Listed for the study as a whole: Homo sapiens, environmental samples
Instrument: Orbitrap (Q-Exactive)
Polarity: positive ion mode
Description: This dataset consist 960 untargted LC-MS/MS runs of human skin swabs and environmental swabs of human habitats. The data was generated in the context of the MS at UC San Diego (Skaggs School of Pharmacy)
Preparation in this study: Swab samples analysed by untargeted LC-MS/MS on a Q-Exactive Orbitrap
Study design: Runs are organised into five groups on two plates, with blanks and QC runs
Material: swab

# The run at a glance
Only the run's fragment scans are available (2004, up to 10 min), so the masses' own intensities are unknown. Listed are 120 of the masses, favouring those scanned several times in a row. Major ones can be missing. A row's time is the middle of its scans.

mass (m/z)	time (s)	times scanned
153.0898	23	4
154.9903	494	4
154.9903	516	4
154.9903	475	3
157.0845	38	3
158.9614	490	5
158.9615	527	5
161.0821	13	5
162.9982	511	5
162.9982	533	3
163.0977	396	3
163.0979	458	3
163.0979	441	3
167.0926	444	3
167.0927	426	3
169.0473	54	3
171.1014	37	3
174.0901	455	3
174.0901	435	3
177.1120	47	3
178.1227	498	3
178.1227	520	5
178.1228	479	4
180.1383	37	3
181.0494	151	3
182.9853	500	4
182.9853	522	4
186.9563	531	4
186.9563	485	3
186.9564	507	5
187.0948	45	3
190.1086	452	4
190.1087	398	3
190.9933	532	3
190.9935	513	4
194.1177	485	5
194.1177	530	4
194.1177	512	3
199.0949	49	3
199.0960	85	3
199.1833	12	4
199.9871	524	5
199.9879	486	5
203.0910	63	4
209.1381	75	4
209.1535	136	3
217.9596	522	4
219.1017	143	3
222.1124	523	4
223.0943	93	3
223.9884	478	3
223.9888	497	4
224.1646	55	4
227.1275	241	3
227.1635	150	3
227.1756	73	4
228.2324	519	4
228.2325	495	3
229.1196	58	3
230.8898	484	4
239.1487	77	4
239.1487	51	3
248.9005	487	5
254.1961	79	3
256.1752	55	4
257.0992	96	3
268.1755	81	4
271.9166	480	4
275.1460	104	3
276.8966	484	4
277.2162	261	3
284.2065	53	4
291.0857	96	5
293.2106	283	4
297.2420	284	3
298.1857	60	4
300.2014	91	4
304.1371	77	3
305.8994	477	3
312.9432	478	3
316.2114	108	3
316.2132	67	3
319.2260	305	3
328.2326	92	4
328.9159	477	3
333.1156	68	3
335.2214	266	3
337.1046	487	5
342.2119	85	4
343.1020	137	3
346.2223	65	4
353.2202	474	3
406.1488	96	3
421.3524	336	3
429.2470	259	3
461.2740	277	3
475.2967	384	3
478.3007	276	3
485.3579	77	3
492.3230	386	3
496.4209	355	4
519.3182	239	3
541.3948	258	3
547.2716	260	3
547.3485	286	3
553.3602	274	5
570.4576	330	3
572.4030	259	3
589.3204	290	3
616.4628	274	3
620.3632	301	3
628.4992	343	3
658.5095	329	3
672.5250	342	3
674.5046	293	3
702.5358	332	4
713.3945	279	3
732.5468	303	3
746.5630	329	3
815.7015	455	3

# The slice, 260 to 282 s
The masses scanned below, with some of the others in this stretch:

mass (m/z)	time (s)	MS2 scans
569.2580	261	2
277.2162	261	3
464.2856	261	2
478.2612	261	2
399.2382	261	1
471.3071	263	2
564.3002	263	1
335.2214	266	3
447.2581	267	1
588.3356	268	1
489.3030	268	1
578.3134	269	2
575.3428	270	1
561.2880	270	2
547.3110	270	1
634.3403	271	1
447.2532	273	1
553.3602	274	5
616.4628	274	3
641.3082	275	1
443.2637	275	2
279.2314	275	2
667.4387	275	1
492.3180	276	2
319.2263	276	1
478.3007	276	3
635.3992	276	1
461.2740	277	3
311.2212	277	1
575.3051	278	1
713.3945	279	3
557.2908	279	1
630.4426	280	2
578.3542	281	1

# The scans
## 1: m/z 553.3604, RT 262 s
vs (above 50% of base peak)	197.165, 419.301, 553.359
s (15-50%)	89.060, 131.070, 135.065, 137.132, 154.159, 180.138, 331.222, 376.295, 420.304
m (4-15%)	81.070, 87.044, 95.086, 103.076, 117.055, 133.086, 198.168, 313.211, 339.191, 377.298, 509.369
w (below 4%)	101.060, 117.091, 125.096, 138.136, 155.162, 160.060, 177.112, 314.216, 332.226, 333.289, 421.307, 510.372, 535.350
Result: Tentative composition C26H54N2O8P+. Another ion of the same compound would help confirm this.
Peaks: 81.070 C6H9+; 87.044 C4H7O2+; 89.060 C4H9O2+; 95.086 C7H11+; 103.076 C5H11O2+; 117.055 C5H9O3+; 131.070 C6H11O3+; 135.065 C5H11O4+; 137.132 C10H17+; 154.159 C10H20N+; 180.138 C11H18NO+; 197.165 C11H21N2O+; 313.211 C16H29N2O4+; 331.222 C16H31N2O5+; 553.359 C26H54N2O8P+ precursor

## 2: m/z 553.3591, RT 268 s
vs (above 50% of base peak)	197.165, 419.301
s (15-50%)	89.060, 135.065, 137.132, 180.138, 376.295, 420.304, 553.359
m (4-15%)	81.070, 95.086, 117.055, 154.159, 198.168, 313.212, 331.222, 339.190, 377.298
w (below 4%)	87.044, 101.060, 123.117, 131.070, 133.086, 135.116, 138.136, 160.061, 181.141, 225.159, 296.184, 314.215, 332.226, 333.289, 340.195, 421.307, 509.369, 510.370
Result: Low-mass fragments fit 154.159 C10H20N+, 137.132 C10H17+, 117.055 C5H9O3+, 95.086 C7H11+, 89.060 C4H9O2+, 81.070 C6H9+. Commonly read as 89.060 (polyethylene glycol unit), though other structures fit. Tentative formulas, best first: C26H54N2O8P+ 0.10. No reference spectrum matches.

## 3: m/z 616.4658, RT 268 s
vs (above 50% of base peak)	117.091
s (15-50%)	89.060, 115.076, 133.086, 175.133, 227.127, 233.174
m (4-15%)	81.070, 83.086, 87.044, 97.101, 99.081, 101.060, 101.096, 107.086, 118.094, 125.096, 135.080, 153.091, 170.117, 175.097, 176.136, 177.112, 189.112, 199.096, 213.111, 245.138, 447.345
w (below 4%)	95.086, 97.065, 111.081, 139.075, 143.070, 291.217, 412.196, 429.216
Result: [M+NH4]+ of C30H62O11; probably PPG (10), CC(O)COC(C)COC(C)COC(C)COC(C)COC(C)COC(C)COC(C)COC(C)COC(C)CO or a near isomer.
Peaks: 81.070 C6H9+; 83.086 C6H11+; 87.044 C4H7O2+; 89.060 C4H9O2+; 97.101 C7H13+; 99.081 C6H11O+; 101.060 C5H9O2+; 101.096 C6H13O+; 107.086 C8H11+; 115.076 C6H11O2+; 117.091 C6H13O2+; 125.096 C8H13O+; 135.080 C9H11O+; 153.091 C9H13O2+; 170.117 C9H16NO2+; 175.097 C8H15O4+; 175.133 C9H19O3+; 189.112 C9H17O4+; 199.096 C10H15O4+; 227.127 C12H19O4+; 233.174 C12H25O4+; 245.138 C12H21O5+
Possible structures for C30H62O11 [M+NH4]+ (probability): PPG (10), CC(O)COC(C)COC(C)COC(C)COC(C)COC(C)COC(C)COC(C)COC(C)COC(C)CO: 45%; CC(O)COC(C)COC(C)COC(C)COC(C)COCC(C)OCC(C)OCC(C)OCC(C)OCC(C)O: 5%; other: 50%

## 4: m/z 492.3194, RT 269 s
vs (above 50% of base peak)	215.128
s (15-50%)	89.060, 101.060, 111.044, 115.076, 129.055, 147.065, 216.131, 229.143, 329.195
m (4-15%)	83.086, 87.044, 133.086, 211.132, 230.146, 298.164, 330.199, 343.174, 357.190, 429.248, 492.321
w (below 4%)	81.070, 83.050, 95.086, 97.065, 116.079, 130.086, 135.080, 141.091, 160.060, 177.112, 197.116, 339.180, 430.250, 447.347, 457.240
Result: Tentative composition C24H46NO9+. This scan alone may not settle the call.
Peaks: 83.086 C6H11+; 87.044 C4H7O2+; 89.060 C4H9O2+; 101.060 C5H9O2+; 111.044 C6H7O2+; 115.076 C6H11O2+; 129.055 C6H9O3+; 147.065 C6H11O4+; 211.132 C12H19O3+; 215.128 C11H19O4+; 229.143 C12H21O4+; 329.195 C17H29O6+; 429.248 C22H37O8+; 492.321 C24H46NO9+ precursor

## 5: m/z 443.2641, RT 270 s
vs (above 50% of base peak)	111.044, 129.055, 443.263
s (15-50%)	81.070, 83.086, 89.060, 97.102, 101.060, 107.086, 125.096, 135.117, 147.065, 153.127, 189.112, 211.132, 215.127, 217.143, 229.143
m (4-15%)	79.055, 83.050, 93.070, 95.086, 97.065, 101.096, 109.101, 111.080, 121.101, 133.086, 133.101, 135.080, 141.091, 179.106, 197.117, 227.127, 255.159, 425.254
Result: Ion formula C23H39O8+; adduct and structure open. This scan alone may not settle the call.
Peaks: 79.055 C6H7+; 81.070 C6H9+; 83.050 C5H7O+; 83.086 C6H11+; 89.060 C4H9O2+; 93.070 C7H9+; 95.086 C7H11+; 97.065 C6H9O+; 97.102 C7H13+; 101.060 C5H9O2+; 101.096 C6H13O+; 107.086 C8H11+; 109.101 C8H13+; 111.044 C6H7O2+; 111.080 C7H11O+; 121.101 C9H13+; 125.096 C8H13O+; 129.055 C6H9O3+; 135.080 C9H11O+; 135.117 C10H15+; 141.091 C8H13O2+; 147.065 C6H11O4+; 153.127 C10H17O+; 179.106 C11H15O2+; 189.112 C9H17O4+; 197.117 C11H17O3+; 211.132 C12H19O3+; 215.127 C11H19O4+; 217.143 C11H21O4+; 227.127 C12H19O4+; 229.143 C12H21O4+; 255.159 C14H23O4+; 425.254 C23H37O7+ (H2O lost); 443.263 C23H39O8+ precursor

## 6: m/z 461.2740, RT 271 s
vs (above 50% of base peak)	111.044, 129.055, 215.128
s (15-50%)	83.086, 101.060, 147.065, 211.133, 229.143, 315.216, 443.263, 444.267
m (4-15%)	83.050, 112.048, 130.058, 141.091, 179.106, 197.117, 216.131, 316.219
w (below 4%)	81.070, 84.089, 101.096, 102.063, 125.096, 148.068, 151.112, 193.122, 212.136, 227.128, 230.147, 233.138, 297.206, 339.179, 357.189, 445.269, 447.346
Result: Ion C23H41O9+, likely [M+H]+ of C23H40O9; structure open.
Peaks: 83.050 C5H7O+; 83.086 C6H11+; 101.060 C5H9O2+; 111.044 C6H7O2+; 129.055 C6H9O3+; 141.091 C8H13O2+; 147.065 C6H11O4+; 179.106 C11H15O2+; 197.117 C11H17O3+; 211.133 C12H19O3+; 215.128 C11H19O4+; 229.143 C12H21O4+; 315.216 C17H31O5+; 443.263 C23H39O8+ (H2O lost)

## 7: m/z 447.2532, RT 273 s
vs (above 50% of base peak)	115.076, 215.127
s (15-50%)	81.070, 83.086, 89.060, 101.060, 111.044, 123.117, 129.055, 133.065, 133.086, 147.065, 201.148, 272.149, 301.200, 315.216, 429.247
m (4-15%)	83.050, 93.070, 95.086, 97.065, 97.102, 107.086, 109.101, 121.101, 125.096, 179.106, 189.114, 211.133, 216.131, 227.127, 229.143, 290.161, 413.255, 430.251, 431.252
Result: Low-mass fragments fit 123.117 C9H15+, 121.101 C9H13+, 115.076 C6H11O2+, 111.044 C6H7O2+, 109.101 C8H13+, 107.086 C8H11+, 101.060 C5H9O2+, 97.102 C7H13+, 97.065 C6H9O+, 95.086 C7H11+, 93.070 C7H9+, 89.060 C4H9O2+, 83.086 C6H11+, 83.050 C5H7O+, 81.070 C6H9+. Commonly read as 89.060 (polyethylene glycol unit), though other structures fit. No confident formula. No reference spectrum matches.

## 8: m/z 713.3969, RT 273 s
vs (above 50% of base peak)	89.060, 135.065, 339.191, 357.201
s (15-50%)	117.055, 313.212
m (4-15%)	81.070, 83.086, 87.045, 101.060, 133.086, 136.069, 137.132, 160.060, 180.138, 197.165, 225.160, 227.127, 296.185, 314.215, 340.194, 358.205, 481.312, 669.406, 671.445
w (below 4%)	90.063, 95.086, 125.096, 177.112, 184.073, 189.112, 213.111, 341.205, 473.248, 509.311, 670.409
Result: The ion at 357.201 would be the monomer if this is a proton-bound dimer. Low-mass fragments fit 137.132 C10H17+, 117.055 C5H9O3+, 89.060 C4H9O2+, 87.045 C4H7O2+, 81.070 C6H9+. Commonly read as 89.060 (polyethylene glycol unit), though other structures fit. No confident formula. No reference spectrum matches.

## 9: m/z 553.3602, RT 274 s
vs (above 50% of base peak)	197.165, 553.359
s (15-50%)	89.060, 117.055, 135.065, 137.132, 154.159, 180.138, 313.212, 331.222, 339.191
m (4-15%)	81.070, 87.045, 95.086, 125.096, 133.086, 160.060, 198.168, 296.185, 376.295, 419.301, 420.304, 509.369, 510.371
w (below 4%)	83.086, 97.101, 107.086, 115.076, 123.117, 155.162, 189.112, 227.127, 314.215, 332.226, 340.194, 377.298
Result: Low-mass fragments fit 154.159 C10H20N+, 137.132 C10H17+, 117.055 C5H9O3+, 95.086 C7H11+, 89.060 C4H9O2+, 87.045 C4H7O2+, 81.070 C6H9+. Commonly read as 89.060 (polyethylene glycol unit), though other structures fit. Tentative formulas, best first: C26H54N2O8P+ 0.18; C28H49N4O7+ 0.17. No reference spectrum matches.

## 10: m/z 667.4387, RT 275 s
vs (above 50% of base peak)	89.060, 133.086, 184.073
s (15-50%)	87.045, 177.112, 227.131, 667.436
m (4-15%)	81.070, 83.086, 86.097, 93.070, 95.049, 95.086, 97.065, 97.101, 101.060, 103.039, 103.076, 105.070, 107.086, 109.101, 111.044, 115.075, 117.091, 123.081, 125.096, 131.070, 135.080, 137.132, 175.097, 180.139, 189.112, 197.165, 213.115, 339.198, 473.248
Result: Low-mass fragments fit 137.132 C10H17+, 123.081 C8H11O+, 111.044 C6H7O2+, 109.101 C8H13+, 107.086 C8H11+, 105.070 C8H9+, 103.076 C5H11O2+, 103.039 C4H7O3+, 101.060 C5H9O2+, 97.101 C7H13+, 97.065 C6H9O+, 95.086 C7H11+, 95.049 C6H7O+, 93.070 C7H9+, 89.060 C4H9O2+, 87.045 C4H7O2+, 86.097 C5H12N+, 83.086 C6H11+, 81.070 C6H9+. Commonly read as 89.060 (polyethylene glycol unit), though other structures fit. No confident formula. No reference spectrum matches.

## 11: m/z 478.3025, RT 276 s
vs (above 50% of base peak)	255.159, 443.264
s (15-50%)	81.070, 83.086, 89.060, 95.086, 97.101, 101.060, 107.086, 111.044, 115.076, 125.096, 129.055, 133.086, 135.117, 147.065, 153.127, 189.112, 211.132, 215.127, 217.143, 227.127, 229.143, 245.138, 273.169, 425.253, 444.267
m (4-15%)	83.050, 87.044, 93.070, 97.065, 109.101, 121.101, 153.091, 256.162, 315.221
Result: Comes out with scan 6, and the two masses fit one molecule, C23H40O9, as [M+H]+ there and [M+NH4]+ here. The ion is then C23H44NO9+.
Peaks: 81.070 C6H9+; 83.050 C5H7O+; 83.086 C6H11+; 87.044 C4H7O2+; 89.060 C4H9O2+; 93.070 C7H9+; 95.086 C7H11+; 97.065 C6H9O+; 97.101 C7H13+; 101.060 C5H9O2+; 107.086 C8H11+; 109.101 C8H13+; 111.044 C6H7O2+; 115.076 C6H11O2+; 121.101 C9H13+; 125.096 C8H13O+; 129.055 C6H9O3+; 135.117 C10H15+; 147.065 C6H11O4+; 153.091 C9H13O2+; 153.127 C10H17O+; 189.112 C9H17O4+; 211.132 C12H19O3+; 215.127 C11H19O4+; 217.143 C11H21O4+; 227.127 C12H19O4+; 229.143 C12H21O4+; 245.138 C12H21O5+; 255.159 C14H23O4+; 273.169 C14H25O5+; 315.221 C20H29NO2+•; 425.253 C23H37O7+ (2 H2O + NH3 lost); 443.264 C23H39O8+ (H2O + NH3 lost)

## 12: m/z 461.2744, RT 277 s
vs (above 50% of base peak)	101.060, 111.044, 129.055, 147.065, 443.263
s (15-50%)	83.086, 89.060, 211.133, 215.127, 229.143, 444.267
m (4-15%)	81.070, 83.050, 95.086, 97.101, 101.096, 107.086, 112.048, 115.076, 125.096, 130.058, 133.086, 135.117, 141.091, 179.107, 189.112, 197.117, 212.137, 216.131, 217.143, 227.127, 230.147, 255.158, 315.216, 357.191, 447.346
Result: Ion C23H41O9+, likely [M+H]+ of C23H40O9; structure open.
Peaks: 81.070 C6H9+; 83.050 C5H7O+; 83.086 C6H11+; 89.060 C4H9O2+; 95.086 C7H11+; 97.101 C7H13+; 101.060 C5H9O2+; 101.096 C6H13O+; 107.086 C8H11+; 111.044 C6H7O2+; 115.076 C6H11O2+; 125.096 C8H13O+; 129.055 C6H9O3+; 135.117 C10H15+; 141.091 C8H13O2+; 147.065 C6H11O4+; 179.107 C11H15O2+; 189.112 C9H17O4+; 197.117 C11H17O3+; 211.133 C12H19O3+; 215.127 C11H19O4+; 217.143 C11H21O4+; 227.127 C12H19O4+; 229.143 C12H21O4+; 315.216 C17H31O5+; 357.191 C18H29O7+; 443.263 C23H39O8+ (H2O lost)

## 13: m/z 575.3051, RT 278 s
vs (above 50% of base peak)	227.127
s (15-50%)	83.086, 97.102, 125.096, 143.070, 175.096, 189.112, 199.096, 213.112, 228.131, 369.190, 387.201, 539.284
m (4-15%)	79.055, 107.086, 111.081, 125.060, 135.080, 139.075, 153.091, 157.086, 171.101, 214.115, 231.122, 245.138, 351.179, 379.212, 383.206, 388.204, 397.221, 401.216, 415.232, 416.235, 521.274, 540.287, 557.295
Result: Tentative composition C28H47O12+.
Peaks: 79.055 C6H7+; 83.086 C6H11+; 97.102 C7H13+; 107.086 C8H11+; 111.081 C7H11O+; 125.060 C7H9O2+; 125.096 C8H13O+; 135.080 C9H11O+; 139.075 C8H11O2+; 143.070 C7H11O3+; 153.091 C9H13O2+; 157.086 C8H13O3+; 171.101 C9H15O3+; 175.096 C8H15O4+; 189.112 C9H17O4+; 199.096 C10H15O4+; 213.112 C11H17O4+; 227.127 C12H19O4+; 231.122 C11H19O5+; 245.138 C12H21O5+; 351.179 C19H27O6+; 369.190 C19H29O7+; 379.212 C21H31O6+; 383.206 C20H31O7+; 387.201 C19H31O8+; 397.221 C21H33O7+; 401.216 C20H33O8+; 415.232 C21H35O8+; 521.274 C28H41O9+ (3 H2O lost); 539.284 C28H43O10+ (2 H2O lost); 557.295 C28H45O11+ (H2O lost)

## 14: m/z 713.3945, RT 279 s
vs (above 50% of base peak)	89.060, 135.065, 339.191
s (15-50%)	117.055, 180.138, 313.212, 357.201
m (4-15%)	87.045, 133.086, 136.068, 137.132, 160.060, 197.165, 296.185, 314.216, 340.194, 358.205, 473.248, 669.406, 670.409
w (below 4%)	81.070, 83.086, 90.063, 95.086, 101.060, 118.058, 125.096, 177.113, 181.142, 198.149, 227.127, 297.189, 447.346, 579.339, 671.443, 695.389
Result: Losses from the precursor: CO2 to 669.406. Low-mass fragments fit 137.132 C10H17+, 117.055 C5H9O3+, 89.060 C4H9O2+. Commonly read as 89.060 (polyethylene glycol unit), though other structures fit. No confident formula. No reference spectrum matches.

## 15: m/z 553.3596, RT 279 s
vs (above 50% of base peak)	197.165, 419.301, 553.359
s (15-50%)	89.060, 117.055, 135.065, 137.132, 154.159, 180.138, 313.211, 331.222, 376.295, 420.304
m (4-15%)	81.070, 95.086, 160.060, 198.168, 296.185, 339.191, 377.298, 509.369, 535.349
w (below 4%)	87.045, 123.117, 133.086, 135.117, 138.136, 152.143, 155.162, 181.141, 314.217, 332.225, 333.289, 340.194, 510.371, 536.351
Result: Low-mass fragments fit 154.159 C10H20N+, 137.132 C10H17+, 117.055 C5H9O3+, 95.086 C7H11+, 89.060 C4H9O2+, 81.070 C6H9+. Commonly read as 89.060 (polyethylene glycol unit), though other structures fit. Tentative formulas, best first: C26H54N2O8P+ 0.39; C28H49N4O7+ 0.30. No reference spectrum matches.

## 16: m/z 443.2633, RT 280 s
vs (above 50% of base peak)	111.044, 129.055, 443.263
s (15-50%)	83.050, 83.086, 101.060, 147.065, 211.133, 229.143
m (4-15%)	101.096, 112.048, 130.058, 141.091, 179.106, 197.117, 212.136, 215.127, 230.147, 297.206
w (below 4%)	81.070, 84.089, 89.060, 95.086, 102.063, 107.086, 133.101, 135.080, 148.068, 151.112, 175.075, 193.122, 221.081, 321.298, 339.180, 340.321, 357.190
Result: Appears at about the same time as scan 6, and together they fit one molecule, C23H40O9, as [M+H]+ there and [M+H-H2O]+ here. So this ion is probably C23H39O8+.
Peaks: 83.050 C5H7O+; 83.086 C6H11+; 101.060 C5H9O2+; 101.096 C6H13O+; 111.044 C6H7O2+; 129.055 C6H9O3+; 141.091 C8H13O2+; 147.065 C6H11O4+; 179.106 C11H15O2+; 197.117 C11H17O3+; 211.133 C12H19O3+; 215.127 C11H19O4+; 229.143 C12H21O4+; 297.206 C17H29O4+; 443.263 C23H39O8+ precursor
Possible structures for C23H38O8 [M+H]+ (probability): CC1(C)COC(=O)CCCCC(=O)OCCCCCCOC(=O)CCCCC(=O)OC1: 15%; CC1(C)CCOC(=O)CCCCC(=O)OCC(C)(C)COC(=O)CCCCC(=O)OC1 (in silico): 11%; other: 74%

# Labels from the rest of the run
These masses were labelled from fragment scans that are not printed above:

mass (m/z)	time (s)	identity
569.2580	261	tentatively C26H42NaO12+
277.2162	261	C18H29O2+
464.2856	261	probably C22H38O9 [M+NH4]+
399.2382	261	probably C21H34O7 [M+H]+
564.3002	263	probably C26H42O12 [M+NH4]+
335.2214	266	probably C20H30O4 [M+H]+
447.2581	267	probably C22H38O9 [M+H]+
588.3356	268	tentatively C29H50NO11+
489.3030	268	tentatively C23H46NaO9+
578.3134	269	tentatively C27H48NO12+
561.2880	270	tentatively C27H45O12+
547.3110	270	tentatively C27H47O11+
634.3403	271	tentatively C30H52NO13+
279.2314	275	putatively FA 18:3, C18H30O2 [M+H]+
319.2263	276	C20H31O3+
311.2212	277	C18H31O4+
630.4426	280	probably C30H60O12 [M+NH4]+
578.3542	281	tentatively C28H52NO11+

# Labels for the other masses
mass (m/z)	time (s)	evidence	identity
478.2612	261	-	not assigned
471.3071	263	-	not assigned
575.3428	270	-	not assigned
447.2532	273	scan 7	not assigned
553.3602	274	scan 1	tentatively C26H54N2O8P+
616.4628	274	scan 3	likely PPG (10) or an isomer, C30H62O11 [M+NH4]+, usually a lab contaminant
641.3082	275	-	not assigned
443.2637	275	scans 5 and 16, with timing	probably [M+H-H2O]+ of the molecule that gives 461.2740 (C23H40O9)
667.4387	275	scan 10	not assigned
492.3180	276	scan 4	tentatively C24H46NO9+
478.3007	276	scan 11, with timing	probably [M+NH4]+ of the molecule that gives 461.2740 (C23H40O9)
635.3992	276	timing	probably [M+Na]+ of the molecule that gives 630.4426 (C30H60O12)
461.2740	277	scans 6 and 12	probably C23H40O9 [M+H]+
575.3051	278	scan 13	tentatively C28H47O12+
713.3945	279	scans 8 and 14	not assigned
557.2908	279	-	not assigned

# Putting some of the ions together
- At 277 s, 3 masses probably come from one molecule, C23H40O9: 461.2740 [M+H]+, 478.3007 [M+NH4]+ and 443.2637 [M+H-H2O]+.
- At 280 s, 2 masses probably come from one molecule, C30H60O12: 630.4426 [M+NH4]+ and 635.3992 [M+Na]+.